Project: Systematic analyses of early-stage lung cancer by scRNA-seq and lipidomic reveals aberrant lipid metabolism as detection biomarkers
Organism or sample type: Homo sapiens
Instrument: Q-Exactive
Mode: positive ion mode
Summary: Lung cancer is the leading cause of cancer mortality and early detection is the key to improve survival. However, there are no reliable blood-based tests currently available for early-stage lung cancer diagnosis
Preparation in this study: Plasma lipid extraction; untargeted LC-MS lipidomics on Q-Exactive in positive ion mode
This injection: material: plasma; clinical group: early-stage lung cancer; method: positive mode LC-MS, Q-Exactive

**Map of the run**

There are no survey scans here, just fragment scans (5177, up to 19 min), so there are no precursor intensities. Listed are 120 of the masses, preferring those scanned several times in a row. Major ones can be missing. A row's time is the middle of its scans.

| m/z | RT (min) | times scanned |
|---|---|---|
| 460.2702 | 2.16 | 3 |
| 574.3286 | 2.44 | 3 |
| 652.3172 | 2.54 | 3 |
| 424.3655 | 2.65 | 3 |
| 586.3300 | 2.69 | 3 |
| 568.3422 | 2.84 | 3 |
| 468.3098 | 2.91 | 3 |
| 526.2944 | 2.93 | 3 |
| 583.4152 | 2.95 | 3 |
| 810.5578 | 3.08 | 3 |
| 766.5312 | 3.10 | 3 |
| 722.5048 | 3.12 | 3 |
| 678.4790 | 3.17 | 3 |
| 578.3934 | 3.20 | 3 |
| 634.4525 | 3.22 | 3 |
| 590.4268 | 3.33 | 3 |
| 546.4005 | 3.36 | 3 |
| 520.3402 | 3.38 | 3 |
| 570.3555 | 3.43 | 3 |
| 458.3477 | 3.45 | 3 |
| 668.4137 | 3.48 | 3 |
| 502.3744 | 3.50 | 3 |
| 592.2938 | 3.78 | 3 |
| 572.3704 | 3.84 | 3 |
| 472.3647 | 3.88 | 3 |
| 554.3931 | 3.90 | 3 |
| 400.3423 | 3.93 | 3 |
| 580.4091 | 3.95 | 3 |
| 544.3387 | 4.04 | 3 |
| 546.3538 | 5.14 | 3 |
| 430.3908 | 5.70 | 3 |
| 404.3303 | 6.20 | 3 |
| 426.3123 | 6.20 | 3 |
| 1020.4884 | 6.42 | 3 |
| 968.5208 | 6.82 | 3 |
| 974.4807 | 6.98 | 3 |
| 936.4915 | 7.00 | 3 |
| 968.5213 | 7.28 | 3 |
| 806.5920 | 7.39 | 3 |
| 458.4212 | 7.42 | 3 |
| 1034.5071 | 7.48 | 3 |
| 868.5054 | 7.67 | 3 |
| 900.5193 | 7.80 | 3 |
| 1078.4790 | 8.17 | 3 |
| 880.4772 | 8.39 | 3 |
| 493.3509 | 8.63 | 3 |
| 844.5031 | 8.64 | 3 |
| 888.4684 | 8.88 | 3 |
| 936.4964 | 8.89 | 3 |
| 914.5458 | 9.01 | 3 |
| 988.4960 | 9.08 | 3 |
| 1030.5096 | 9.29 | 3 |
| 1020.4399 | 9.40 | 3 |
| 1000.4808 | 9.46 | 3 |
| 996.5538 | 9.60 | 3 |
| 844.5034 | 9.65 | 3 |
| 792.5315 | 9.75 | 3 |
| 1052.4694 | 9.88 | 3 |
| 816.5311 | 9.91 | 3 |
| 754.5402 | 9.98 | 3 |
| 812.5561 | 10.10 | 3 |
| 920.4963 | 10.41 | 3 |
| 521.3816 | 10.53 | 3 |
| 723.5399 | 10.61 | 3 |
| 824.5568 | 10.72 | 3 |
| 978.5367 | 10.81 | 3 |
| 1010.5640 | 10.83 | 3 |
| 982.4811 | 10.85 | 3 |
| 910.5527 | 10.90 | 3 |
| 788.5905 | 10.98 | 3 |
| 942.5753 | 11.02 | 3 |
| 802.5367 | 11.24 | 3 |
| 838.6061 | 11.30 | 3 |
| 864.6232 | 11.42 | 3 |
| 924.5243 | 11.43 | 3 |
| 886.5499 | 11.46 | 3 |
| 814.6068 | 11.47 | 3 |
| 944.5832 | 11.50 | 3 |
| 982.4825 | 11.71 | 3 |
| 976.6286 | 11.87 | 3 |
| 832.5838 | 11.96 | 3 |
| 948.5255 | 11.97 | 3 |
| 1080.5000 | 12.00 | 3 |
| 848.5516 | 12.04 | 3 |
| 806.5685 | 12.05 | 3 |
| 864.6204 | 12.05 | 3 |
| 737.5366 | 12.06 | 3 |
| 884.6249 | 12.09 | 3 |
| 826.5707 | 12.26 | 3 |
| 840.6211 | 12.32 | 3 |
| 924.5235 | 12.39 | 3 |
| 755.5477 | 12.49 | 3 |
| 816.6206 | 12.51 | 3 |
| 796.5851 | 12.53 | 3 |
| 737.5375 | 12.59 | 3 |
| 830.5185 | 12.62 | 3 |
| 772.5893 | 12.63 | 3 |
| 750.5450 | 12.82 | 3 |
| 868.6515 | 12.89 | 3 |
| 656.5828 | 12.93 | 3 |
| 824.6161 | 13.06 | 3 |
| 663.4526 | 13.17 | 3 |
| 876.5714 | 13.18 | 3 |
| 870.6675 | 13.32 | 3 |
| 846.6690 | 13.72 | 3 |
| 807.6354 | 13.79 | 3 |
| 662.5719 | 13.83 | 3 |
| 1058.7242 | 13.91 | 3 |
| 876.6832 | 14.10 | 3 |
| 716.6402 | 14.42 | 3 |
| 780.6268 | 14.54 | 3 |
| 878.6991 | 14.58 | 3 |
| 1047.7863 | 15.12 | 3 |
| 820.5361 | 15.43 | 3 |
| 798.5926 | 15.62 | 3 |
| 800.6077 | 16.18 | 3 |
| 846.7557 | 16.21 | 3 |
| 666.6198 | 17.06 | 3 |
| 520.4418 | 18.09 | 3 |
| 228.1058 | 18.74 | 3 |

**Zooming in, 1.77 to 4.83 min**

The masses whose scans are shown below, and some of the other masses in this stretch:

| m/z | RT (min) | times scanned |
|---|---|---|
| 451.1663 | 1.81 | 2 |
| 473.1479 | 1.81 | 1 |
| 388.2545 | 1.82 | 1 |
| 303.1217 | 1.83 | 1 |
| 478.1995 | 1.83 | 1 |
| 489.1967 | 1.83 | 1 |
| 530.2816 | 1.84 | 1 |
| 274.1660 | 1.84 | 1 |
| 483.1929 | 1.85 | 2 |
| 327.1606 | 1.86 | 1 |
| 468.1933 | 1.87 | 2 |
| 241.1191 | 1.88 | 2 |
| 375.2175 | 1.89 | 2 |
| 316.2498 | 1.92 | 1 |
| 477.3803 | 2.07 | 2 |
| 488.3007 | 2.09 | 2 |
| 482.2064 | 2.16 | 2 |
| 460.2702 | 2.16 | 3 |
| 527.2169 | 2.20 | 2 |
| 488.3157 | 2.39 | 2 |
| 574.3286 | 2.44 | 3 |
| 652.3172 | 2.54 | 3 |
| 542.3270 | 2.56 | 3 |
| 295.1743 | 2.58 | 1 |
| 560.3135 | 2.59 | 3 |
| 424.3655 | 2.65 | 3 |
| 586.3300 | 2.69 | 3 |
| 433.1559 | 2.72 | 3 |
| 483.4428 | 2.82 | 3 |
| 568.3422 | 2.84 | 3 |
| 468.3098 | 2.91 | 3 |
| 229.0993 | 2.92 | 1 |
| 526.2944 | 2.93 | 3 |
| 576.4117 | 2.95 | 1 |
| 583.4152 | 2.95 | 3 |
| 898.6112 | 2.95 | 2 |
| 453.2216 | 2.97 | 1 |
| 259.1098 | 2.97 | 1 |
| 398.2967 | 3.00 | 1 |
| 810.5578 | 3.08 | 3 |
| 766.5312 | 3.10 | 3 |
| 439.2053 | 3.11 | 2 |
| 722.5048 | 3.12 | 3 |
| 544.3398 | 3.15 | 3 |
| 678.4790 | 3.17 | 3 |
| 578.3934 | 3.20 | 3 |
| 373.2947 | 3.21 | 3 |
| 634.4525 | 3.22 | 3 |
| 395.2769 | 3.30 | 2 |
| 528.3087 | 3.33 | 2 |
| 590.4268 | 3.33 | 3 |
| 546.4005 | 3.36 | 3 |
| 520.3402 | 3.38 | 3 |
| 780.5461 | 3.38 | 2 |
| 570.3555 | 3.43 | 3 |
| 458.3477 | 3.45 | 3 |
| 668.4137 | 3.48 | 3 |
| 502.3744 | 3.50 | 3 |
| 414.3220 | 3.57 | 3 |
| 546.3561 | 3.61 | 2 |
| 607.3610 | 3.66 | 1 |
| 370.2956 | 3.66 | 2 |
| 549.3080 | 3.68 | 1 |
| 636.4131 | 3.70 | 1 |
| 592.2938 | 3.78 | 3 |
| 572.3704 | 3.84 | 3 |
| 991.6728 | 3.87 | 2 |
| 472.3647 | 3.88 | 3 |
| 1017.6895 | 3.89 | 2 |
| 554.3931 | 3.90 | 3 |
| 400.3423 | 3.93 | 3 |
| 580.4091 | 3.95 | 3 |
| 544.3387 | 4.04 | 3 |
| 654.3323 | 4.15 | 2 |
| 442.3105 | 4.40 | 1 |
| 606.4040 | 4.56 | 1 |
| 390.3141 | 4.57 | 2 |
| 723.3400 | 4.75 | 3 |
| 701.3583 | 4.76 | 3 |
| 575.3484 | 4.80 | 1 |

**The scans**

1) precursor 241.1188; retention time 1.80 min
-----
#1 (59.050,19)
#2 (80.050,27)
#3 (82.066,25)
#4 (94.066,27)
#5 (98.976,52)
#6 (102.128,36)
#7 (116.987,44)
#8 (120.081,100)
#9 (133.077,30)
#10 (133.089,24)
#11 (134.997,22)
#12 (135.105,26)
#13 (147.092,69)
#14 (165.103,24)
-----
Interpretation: Low-mass fragments fit 147.092 C9H11N2+, 133.077 C8H9N2+, 120.081 C8H10N+, 94.066 C6H8N+, 82.066 C5H8N+, 80.050 C5H6N+, 59.050 C3H7O+. Commonly read as 120.081 (phenylalanine immonium), though other structures fit.

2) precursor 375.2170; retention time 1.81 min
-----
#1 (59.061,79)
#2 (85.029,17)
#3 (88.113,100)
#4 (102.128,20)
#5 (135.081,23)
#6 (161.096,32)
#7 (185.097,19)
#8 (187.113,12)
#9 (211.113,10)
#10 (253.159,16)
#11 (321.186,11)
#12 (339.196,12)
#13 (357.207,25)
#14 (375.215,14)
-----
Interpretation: The ion is C22H31O5+. Much of the strong signal is not assigned to this ion.

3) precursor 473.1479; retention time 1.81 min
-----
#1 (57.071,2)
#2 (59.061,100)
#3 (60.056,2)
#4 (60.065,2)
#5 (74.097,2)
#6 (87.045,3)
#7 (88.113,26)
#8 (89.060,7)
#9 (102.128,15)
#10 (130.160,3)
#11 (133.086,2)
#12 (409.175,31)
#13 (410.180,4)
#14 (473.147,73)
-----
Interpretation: Low-mass fragments fit 102.128 C6H16N+, 89.060 C4H9O2+, 88.113 C5H14N+, 59.061 C2H7N2+.

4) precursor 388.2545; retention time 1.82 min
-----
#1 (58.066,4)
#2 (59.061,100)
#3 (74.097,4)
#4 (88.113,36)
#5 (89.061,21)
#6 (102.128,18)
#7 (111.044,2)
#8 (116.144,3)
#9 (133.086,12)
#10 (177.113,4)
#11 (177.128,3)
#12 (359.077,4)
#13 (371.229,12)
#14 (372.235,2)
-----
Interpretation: The ion is C16H38NO9+. Much of the strong signal is not assigned to this ion.

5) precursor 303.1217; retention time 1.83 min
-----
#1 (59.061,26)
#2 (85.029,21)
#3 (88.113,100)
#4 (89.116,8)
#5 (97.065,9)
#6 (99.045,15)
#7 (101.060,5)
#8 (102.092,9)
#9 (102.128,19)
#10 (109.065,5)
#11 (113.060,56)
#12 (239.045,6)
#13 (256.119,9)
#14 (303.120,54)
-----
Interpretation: Low-mass fragments fit 102.128 C6H16N+, 88.113 C5H14N+, 85.029 C4H5O2+, 59.061 C2H7N2+.

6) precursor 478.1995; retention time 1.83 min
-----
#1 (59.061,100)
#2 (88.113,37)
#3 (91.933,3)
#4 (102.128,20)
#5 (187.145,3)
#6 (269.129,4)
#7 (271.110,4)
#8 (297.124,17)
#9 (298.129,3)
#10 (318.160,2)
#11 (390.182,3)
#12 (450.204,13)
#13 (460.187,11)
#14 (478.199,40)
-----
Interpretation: Best ion formula, uncertain: C26H28N3O6+. This scan alone may not settle the call. (p = 0.59).
Peaks:
59.061 C2H7N2+
88.113 C5H14N+
102.128 C6H16N+
269.129 C16H17N2O2+
297.124 C17H17N2O3+
450.204 C25H28N3O5+ loss of CO
460.187 C26H26N3O5+ loss of H2O
478.199 precursor

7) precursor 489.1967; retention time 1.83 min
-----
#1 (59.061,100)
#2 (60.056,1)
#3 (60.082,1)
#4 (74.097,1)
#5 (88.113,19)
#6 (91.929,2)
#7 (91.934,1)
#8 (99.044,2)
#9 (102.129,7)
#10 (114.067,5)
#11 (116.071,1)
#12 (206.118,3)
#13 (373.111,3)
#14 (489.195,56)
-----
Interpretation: The ion is C20H34NaO12+. This ion alone may not settle the call. Much of the strong signal is not assigned to this ion.

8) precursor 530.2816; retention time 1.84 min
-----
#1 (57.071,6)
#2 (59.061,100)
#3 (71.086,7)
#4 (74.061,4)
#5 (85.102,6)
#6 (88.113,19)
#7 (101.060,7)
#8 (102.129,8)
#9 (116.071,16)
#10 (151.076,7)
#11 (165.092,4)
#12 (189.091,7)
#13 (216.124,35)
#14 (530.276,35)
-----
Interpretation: Low-mass fragments fit 116.071 C5H10NO2+, 102.129 C6H16N+, 88.113 C5H14N+, 85.102 C6H13+, 71.086 C5H11+, 59.061 C2H7N2+, 57.071 C4H9+.

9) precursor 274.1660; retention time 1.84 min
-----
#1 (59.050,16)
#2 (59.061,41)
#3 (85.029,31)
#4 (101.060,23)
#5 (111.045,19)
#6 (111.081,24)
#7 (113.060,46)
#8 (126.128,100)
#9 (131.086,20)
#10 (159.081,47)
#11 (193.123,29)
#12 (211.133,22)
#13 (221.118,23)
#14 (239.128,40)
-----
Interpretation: Best ion formula, uncertain: C13H24NO5+. This scan alone may not settle the call. (p = 0.73).
Peaks:
59.050 C3H7O+
85.029 C4H5O2+
101.060 C5H9O2+
111.045 C6H7O2+
111.081 C7H11O+
113.060 C6H9O2+
131.086 C10H11+
159.081 C11H11O+
193.123 C12H17O2+
211.133 C12H19O3+ loss of CH5NO2
221.118 C13H17O3+ loss of 2 H2O + NH3
239.128 C13H19O4+ loss of H2O + NH3

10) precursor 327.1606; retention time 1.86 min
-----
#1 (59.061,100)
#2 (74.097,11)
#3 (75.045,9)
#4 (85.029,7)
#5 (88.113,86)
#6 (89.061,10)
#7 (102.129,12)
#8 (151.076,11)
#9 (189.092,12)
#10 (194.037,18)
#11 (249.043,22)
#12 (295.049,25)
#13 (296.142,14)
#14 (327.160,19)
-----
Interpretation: Best ion formula, uncertain: C20H23O4+. This scan alone may not settle the call. Much of the strong signal is not assigned to this ion.

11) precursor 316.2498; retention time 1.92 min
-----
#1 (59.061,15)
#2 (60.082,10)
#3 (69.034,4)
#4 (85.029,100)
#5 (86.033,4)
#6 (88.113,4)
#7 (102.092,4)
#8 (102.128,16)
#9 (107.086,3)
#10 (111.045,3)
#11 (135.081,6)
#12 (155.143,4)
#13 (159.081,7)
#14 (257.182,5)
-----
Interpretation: The ion is C17H34NO4+. (p = 1.00).
Peaks:
60.082 C3H10N+
85.029 C4H5O2+
88.113 C5H14N+
102.128 C6H16N+
135.081 C9H11O+
159.081 C11H11O+

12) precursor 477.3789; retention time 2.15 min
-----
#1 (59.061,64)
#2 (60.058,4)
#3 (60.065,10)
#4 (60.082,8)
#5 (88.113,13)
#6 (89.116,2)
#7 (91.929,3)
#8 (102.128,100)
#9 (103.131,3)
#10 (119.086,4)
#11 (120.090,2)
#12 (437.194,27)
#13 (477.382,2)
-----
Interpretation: Best ion formula, uncertain: C26H53O7+. This ion alone may not settle the call. Much of the strong signal is not assigned to this ion.

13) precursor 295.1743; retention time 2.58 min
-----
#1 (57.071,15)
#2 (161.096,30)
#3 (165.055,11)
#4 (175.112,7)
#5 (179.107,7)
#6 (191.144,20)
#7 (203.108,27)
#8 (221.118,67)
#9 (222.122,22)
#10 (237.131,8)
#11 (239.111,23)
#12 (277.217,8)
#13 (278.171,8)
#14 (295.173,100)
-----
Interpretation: Low-mass fragments fit 57.071 C4H9+. Formula candidates: C13H27O7+ 0.13.

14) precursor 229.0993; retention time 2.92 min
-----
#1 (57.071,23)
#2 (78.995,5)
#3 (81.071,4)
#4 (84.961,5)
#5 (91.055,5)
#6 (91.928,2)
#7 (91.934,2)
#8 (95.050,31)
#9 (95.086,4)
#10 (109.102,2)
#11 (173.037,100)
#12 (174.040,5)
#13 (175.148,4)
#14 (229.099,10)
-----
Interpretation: Likely formula C11H17O3P ([M+H]+, ion C11H18O3P+). (p = 0.85).
Peaks:
57.071 C4H9+
91.055 C7H7+
173.037 C7H10O3P+ loss of C4H8
229.099 precursor
Structure candidates for C11H17O3P [M+H]+, most likely first:
(4-tert-butylphenoxy)-methylphosphinic acid, CC(C)(C)c1ccc(OP(C)(=O)O)cc1: 0.10
[butoxy(methyl)phosphoryl]oxybenzene, CCCCOP(C)(=O)Oc1ccccc1: 0.05
not listed: 0.85

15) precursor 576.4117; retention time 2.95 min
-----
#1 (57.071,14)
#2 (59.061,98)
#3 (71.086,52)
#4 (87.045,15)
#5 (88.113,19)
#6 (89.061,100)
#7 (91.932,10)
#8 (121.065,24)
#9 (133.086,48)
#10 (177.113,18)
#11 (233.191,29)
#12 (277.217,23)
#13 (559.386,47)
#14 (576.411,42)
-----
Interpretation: [M+NH4]+ of C30H54O9; best candidate, uncertain: Anapoe-X-114, CC(C)(C)CC(C)(C)c1ccc(OCCOCCOCCOCCOCCOCCOCCOCCO)cc1. (p = 0.56).
Peaks:
57.071 C4H9+
71.086 C5H11+
87.045 C4H7O2+
89.061 C4H9O2+
121.065 C8H9O+
133.086 C6H13O3+
177.113 C8H17O4+
233.191 C16H25O+
277.217 C18H29O2+
559.386 C30H55O9+ loss of NH3
576.411 precursor
Structure candidates for C30H54O9 [M+NH4]+, most likely first:
Anapoe-X-114, CC(C)(C)CC(C)(C)c1ccc(OCCOCCOCCOCCOCCOCCOCCOCCO)cc1: 0.56
CCCCCCCCc1ccc(OCCOCCOCCOCCOCCOCCOCCOCCO)cc1: 0.13
not listed: 0.31

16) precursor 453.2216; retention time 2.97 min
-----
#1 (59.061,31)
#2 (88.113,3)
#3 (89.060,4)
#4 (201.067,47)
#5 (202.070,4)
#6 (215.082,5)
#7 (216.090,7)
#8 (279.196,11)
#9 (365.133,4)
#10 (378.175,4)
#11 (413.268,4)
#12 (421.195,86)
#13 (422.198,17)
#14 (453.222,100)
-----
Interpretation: Mass differences fit CH4O to 421.195. Low-mass fragments fit 59.061 C2H7N2+. Formula candidates: C26H33N2O3S+ 0.29.

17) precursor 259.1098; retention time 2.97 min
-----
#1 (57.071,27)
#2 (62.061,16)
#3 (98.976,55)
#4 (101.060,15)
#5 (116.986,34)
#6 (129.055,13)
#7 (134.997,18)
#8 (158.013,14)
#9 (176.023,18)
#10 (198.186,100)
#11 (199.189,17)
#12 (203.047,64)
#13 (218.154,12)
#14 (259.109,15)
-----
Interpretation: Best ion formula, uncertain: C12H20O4P+.

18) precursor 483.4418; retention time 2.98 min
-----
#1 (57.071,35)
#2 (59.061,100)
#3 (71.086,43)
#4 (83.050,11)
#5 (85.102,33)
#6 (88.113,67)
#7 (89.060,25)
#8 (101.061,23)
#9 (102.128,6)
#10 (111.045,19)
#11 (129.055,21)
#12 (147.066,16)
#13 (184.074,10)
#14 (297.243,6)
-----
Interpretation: Likely formula C30H58O4 ([M+H]+, ion C30H59O4+). This scan alone may not settle the call. (p = 0.91).
Peaks:
57.071 C4H9+
71.086 C5H11+
83.050 C5H7O+
85.102 C6H13+
101.061 C5H9O2+
111.045 C6H7O2+
129.055 C6H9O3+
147.066 C6H11O4+
297.243 C18H33O3+
Structure candidates for C30H58O4 [M+H]+, most likely first:
bis(10-methylundecyl) hexanedioate, CC(C)CCCCCCCCCOC(=O)CCCCC(=O)OCCCCCCCCCC(C)C: 0.21
didodecyl hexanedioate, CCCCCCCCCCCCOC(=O)CCCCC(=O)OCCCCCCCCCCCC: 0.08
bis(2-ethyldecyl) hexanedioate, CCCCCCCCC(CC)COC(=O)CCCCC(=O)OCC(CC)CCCCCCCC: 0.04
bis(2-butyloctyl) hexanedioate, CCCCCCC(CCCC)COC(=O)CCCCC(=O)OCC(CCCC)CCCCCC: 0.04
not listed: 0.63

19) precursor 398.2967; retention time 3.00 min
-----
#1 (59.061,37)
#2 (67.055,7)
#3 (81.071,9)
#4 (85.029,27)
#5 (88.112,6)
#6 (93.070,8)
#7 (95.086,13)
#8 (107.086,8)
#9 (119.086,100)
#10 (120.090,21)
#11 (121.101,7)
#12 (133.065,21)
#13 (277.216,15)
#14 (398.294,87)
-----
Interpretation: Low-mass fragments fit 119.086 C9H11+, 107.086 C8H11+, 95.086 C7H11+, 93.070 C7H9+, 88.112 C5H14N+, 85.029 C4H5O2+, 81.071 C6H9+, 67.055 C5H7+, 59.061 C2H7N2+.

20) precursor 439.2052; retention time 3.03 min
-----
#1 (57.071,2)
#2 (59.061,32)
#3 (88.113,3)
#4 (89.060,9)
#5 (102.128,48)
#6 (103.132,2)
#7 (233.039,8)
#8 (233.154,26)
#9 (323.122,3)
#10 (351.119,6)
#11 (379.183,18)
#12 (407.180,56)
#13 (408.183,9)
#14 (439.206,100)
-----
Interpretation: Mass differences fit CH4O to 407.180. Low-mass fragments fit 102.128 C6H16N+, 89.060 C4H9O2+, 88.113 C5H14N+, 59.061 C2H7N2+. Commonly read as 89.060 (polyethylene glycol unit), though other structures fit. Formula candidates: C25H31N2O3S+ 0.23.

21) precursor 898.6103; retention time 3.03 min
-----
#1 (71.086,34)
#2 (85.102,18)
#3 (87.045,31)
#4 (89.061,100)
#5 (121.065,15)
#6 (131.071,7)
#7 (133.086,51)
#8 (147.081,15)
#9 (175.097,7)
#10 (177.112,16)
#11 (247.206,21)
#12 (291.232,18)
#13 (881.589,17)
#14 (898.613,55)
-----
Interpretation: [M+NH4]+ of C45H84O16; a weak lead is CCCCCCCCCc1ccc(OCCOCCOCCOCCOCCOCCOCCOCCOCCOCCOCCOCCOCCOCCOCCO)cc1 or something close to it. (p = 0.52).
Peaks:
71.086 C5H11+
85.102 C6H13+
87.045 C4H7O2+
89.061 C4H9O2+
121.065 C8H9O+
131.071 C6H11O3+
133.086 C6H13O3+
147.081 C10H11O+
175.097 C8H15O4+
177.112 C8H17O4+
247.206 C17H27O+
291.232 C19H31O2+
881.589 C45H85O16+ loss of NH3
898.613 precursor
Structure candidates for C45H84O16 [M+NH4]+, most likely first:
CCCCCCCCCc1ccc(OCCOCCOCCOCCOCCOCCOCCOCCOCCOCCOCCOCCOCCOCCOCCO)cc1: 0.39
CCC(C)CCC(CC)c1ccc(OCCOCCOCCOCCOCCOCCOCCOCCOCCOCCOCCOCCOCCOCCOCCO)cc1: 0.04
not listed: 0.57

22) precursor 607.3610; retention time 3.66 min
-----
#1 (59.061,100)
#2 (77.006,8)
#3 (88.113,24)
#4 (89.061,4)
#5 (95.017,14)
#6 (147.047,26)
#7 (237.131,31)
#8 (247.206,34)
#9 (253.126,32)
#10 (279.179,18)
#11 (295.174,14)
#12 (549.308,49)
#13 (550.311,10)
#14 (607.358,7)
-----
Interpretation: Low-mass fragments fit 88.113 C5H14N+, 59.061 C2H7N2+.

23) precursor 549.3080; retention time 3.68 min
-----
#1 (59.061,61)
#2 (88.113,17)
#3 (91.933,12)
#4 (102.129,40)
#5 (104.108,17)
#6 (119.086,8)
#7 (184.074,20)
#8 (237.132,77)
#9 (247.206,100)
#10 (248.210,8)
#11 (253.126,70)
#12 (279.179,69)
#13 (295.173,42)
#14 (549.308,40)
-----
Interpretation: Best ion formula, uncertain: C31H49O4S2+. (p = 0.62).
Peaks:
119.086 C9H11+
237.132 C14H21OS+
247.206 C17H27O+
253.126 C14H21O2S+
279.179 C17H27OS+
549.308 precursor
Structure candidates for C31H48O4S2 [M+H]+, most likely first:
CC(C)(C)c1cc(SC(C)(C)S(=O)(=O)c2cc(C(C)(C)C)c(O)c(C(C)(C)C)c2)cc(C(C)(C)C)c1O: 0.17
CC(C)(C)c1cc(SC(C)(C)S(=O)(=O)c2cc(C(C)(C)C)c(O)c(C(C)(C)C)c2)c(O)c(C(C)(C)C)c1 (in silico): 0.03
not listed: 0.80

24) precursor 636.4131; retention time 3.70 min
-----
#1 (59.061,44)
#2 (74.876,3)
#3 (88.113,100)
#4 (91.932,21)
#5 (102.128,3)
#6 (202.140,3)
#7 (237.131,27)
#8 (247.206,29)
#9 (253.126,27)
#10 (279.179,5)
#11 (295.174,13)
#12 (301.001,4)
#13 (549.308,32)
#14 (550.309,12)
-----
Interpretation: Low-mass fragments fit 88.113 C5H14N+, 59.061 C2H7N2+.

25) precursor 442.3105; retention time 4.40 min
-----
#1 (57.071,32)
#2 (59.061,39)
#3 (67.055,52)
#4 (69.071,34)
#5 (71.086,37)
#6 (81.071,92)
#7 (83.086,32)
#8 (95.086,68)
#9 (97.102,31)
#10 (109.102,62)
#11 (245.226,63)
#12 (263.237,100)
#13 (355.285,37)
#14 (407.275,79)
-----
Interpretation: Mass differences fit H2O + NH3 to 407.275. Low-mass fragments fit 109.102 C8H13+, 97.102 C7H13+, 95.086 C7H11+, 83.086 C6H11+, 81.071 C6H9+, 71.086 C5H11+, 69.071 C5H9+, 67.055 C5H7+, 59.061 C2H7N2+, 57.071 C4H9+.

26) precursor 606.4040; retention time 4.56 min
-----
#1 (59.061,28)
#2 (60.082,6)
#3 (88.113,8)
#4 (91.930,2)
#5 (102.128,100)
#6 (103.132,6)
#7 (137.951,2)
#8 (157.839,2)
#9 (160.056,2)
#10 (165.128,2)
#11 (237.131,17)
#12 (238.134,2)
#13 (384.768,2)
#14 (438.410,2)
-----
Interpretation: Low-mass fragments fit 102.128 C6H16N+, 88.113 C5H14N+, 60.082 C3H10N+, 59.061 C2H7N2+.

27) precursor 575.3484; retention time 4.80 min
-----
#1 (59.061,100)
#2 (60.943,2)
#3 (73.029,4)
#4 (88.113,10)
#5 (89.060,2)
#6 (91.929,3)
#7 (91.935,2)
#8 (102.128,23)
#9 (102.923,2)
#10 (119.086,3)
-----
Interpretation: Low-mass fragments fit 102.128 C6H16N+, 88.113 C5H14N+, 59.061 C2H7N2+.

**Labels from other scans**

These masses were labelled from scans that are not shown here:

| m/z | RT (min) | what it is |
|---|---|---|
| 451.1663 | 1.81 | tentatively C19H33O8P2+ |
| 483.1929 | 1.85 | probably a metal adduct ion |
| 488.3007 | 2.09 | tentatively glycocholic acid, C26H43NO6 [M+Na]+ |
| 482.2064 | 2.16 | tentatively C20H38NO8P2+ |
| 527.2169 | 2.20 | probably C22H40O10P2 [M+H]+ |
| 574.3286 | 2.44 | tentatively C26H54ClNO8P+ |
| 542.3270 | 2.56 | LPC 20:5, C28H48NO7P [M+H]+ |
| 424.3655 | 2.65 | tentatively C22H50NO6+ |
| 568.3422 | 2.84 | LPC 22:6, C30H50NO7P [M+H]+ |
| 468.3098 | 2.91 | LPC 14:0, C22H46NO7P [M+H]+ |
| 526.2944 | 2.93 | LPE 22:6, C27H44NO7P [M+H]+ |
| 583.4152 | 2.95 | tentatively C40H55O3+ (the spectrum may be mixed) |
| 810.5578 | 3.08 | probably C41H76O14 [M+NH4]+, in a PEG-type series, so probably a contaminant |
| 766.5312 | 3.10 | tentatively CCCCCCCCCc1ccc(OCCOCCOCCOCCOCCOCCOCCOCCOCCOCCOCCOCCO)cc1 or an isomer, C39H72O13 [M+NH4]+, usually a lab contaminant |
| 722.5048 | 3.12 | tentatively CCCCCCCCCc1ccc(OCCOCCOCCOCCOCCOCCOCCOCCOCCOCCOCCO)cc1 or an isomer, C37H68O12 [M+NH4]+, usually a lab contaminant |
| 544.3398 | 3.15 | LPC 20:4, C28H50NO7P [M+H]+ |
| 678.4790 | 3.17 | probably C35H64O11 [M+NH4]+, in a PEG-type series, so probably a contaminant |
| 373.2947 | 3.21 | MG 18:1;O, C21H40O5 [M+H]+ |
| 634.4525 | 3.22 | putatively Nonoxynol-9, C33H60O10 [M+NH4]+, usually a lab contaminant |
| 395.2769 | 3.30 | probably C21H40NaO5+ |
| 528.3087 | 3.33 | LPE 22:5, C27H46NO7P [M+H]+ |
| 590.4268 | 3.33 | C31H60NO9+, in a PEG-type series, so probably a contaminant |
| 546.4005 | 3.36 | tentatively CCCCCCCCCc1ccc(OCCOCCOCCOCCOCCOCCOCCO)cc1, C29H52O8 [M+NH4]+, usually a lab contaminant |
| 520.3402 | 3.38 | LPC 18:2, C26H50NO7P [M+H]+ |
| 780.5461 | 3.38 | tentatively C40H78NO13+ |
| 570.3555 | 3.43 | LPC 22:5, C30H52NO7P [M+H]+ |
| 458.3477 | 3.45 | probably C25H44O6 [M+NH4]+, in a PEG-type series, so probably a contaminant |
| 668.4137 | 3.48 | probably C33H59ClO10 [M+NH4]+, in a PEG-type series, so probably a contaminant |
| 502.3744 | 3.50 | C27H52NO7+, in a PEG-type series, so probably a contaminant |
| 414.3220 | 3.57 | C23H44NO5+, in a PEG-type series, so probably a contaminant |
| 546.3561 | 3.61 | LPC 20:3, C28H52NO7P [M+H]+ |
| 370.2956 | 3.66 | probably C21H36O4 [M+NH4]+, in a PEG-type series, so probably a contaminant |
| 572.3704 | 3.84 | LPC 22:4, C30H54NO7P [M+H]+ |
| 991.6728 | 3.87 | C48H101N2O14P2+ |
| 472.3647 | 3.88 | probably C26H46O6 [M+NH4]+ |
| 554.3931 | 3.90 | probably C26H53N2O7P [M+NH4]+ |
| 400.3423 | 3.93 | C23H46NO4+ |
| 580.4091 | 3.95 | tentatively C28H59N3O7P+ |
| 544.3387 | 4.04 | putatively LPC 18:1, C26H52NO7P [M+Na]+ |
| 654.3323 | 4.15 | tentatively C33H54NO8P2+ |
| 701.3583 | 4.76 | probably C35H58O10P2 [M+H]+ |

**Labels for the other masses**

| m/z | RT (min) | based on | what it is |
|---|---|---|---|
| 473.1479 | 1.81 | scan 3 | no label |
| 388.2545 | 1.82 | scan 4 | probably C16H38NO9+ (the spectrum may be mixed) |
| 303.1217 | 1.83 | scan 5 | no label |
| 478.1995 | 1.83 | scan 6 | tentatively C26H28N3O6+ |
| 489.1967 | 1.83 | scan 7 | probably C20H34NaO12+ (the spectrum may be mixed) |
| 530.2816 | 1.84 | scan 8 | no label |
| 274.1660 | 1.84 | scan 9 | tentatively C13H24NO5+ |
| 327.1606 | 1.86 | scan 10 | tentatively C20H23O4+ (the spectrum may be mixed) |
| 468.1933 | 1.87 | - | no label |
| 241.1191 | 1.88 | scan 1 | no label |
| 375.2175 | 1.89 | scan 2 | probably C22H31O5+ (the spectrum may be mixed) |
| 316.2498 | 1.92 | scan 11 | C17H34NO4+ |
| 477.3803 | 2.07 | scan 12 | tentatively C26H53O7+ (the spectrum may be mixed) |
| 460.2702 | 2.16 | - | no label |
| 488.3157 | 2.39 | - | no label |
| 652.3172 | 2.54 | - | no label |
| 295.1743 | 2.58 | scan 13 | no label |
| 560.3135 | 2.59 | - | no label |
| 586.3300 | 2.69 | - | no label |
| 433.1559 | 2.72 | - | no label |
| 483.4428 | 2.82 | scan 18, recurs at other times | probably C30H58O4 [M+H]+ (perhaps background, or a peak's tail) |
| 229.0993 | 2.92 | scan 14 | probably C11H17O3P [M+H]+ |
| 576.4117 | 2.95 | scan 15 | tentatively Anapoe-X-114, C30H54O9 [M+NH4]+, usually a lab contaminant |
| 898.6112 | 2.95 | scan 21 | tentatively CCCCCCCCCc1ccc(OCCOCCOCCOCCOCCOCCOCCOCCOCCOCCOCCOCCOCCOCCOCCO)cc1 or an isomer, C45H84O16 [M+NH4]+, usually a lab contaminant |
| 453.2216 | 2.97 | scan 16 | no label |
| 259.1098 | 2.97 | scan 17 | tentatively C12H20O4P+ |
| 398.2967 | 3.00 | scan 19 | no label |
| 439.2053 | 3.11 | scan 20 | no label |
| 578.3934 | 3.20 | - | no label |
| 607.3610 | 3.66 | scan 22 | no label |
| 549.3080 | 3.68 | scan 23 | tentatively C31H49O4S2+ |
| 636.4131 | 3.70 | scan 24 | no label |
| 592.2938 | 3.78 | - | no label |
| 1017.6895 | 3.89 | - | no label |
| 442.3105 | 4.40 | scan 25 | no label |
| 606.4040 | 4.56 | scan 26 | no label |
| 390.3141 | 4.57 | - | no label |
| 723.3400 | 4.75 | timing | probably [M+Na]+ of the molecule that gives 701.3583 (C35H58O10P2) |
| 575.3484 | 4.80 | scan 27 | no label |

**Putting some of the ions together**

- At 4.76 min, 2 masses probably come from one molecule, C35H58O10P2: 701.3583 [M+H]+ and 723.3400 [M+Na]+.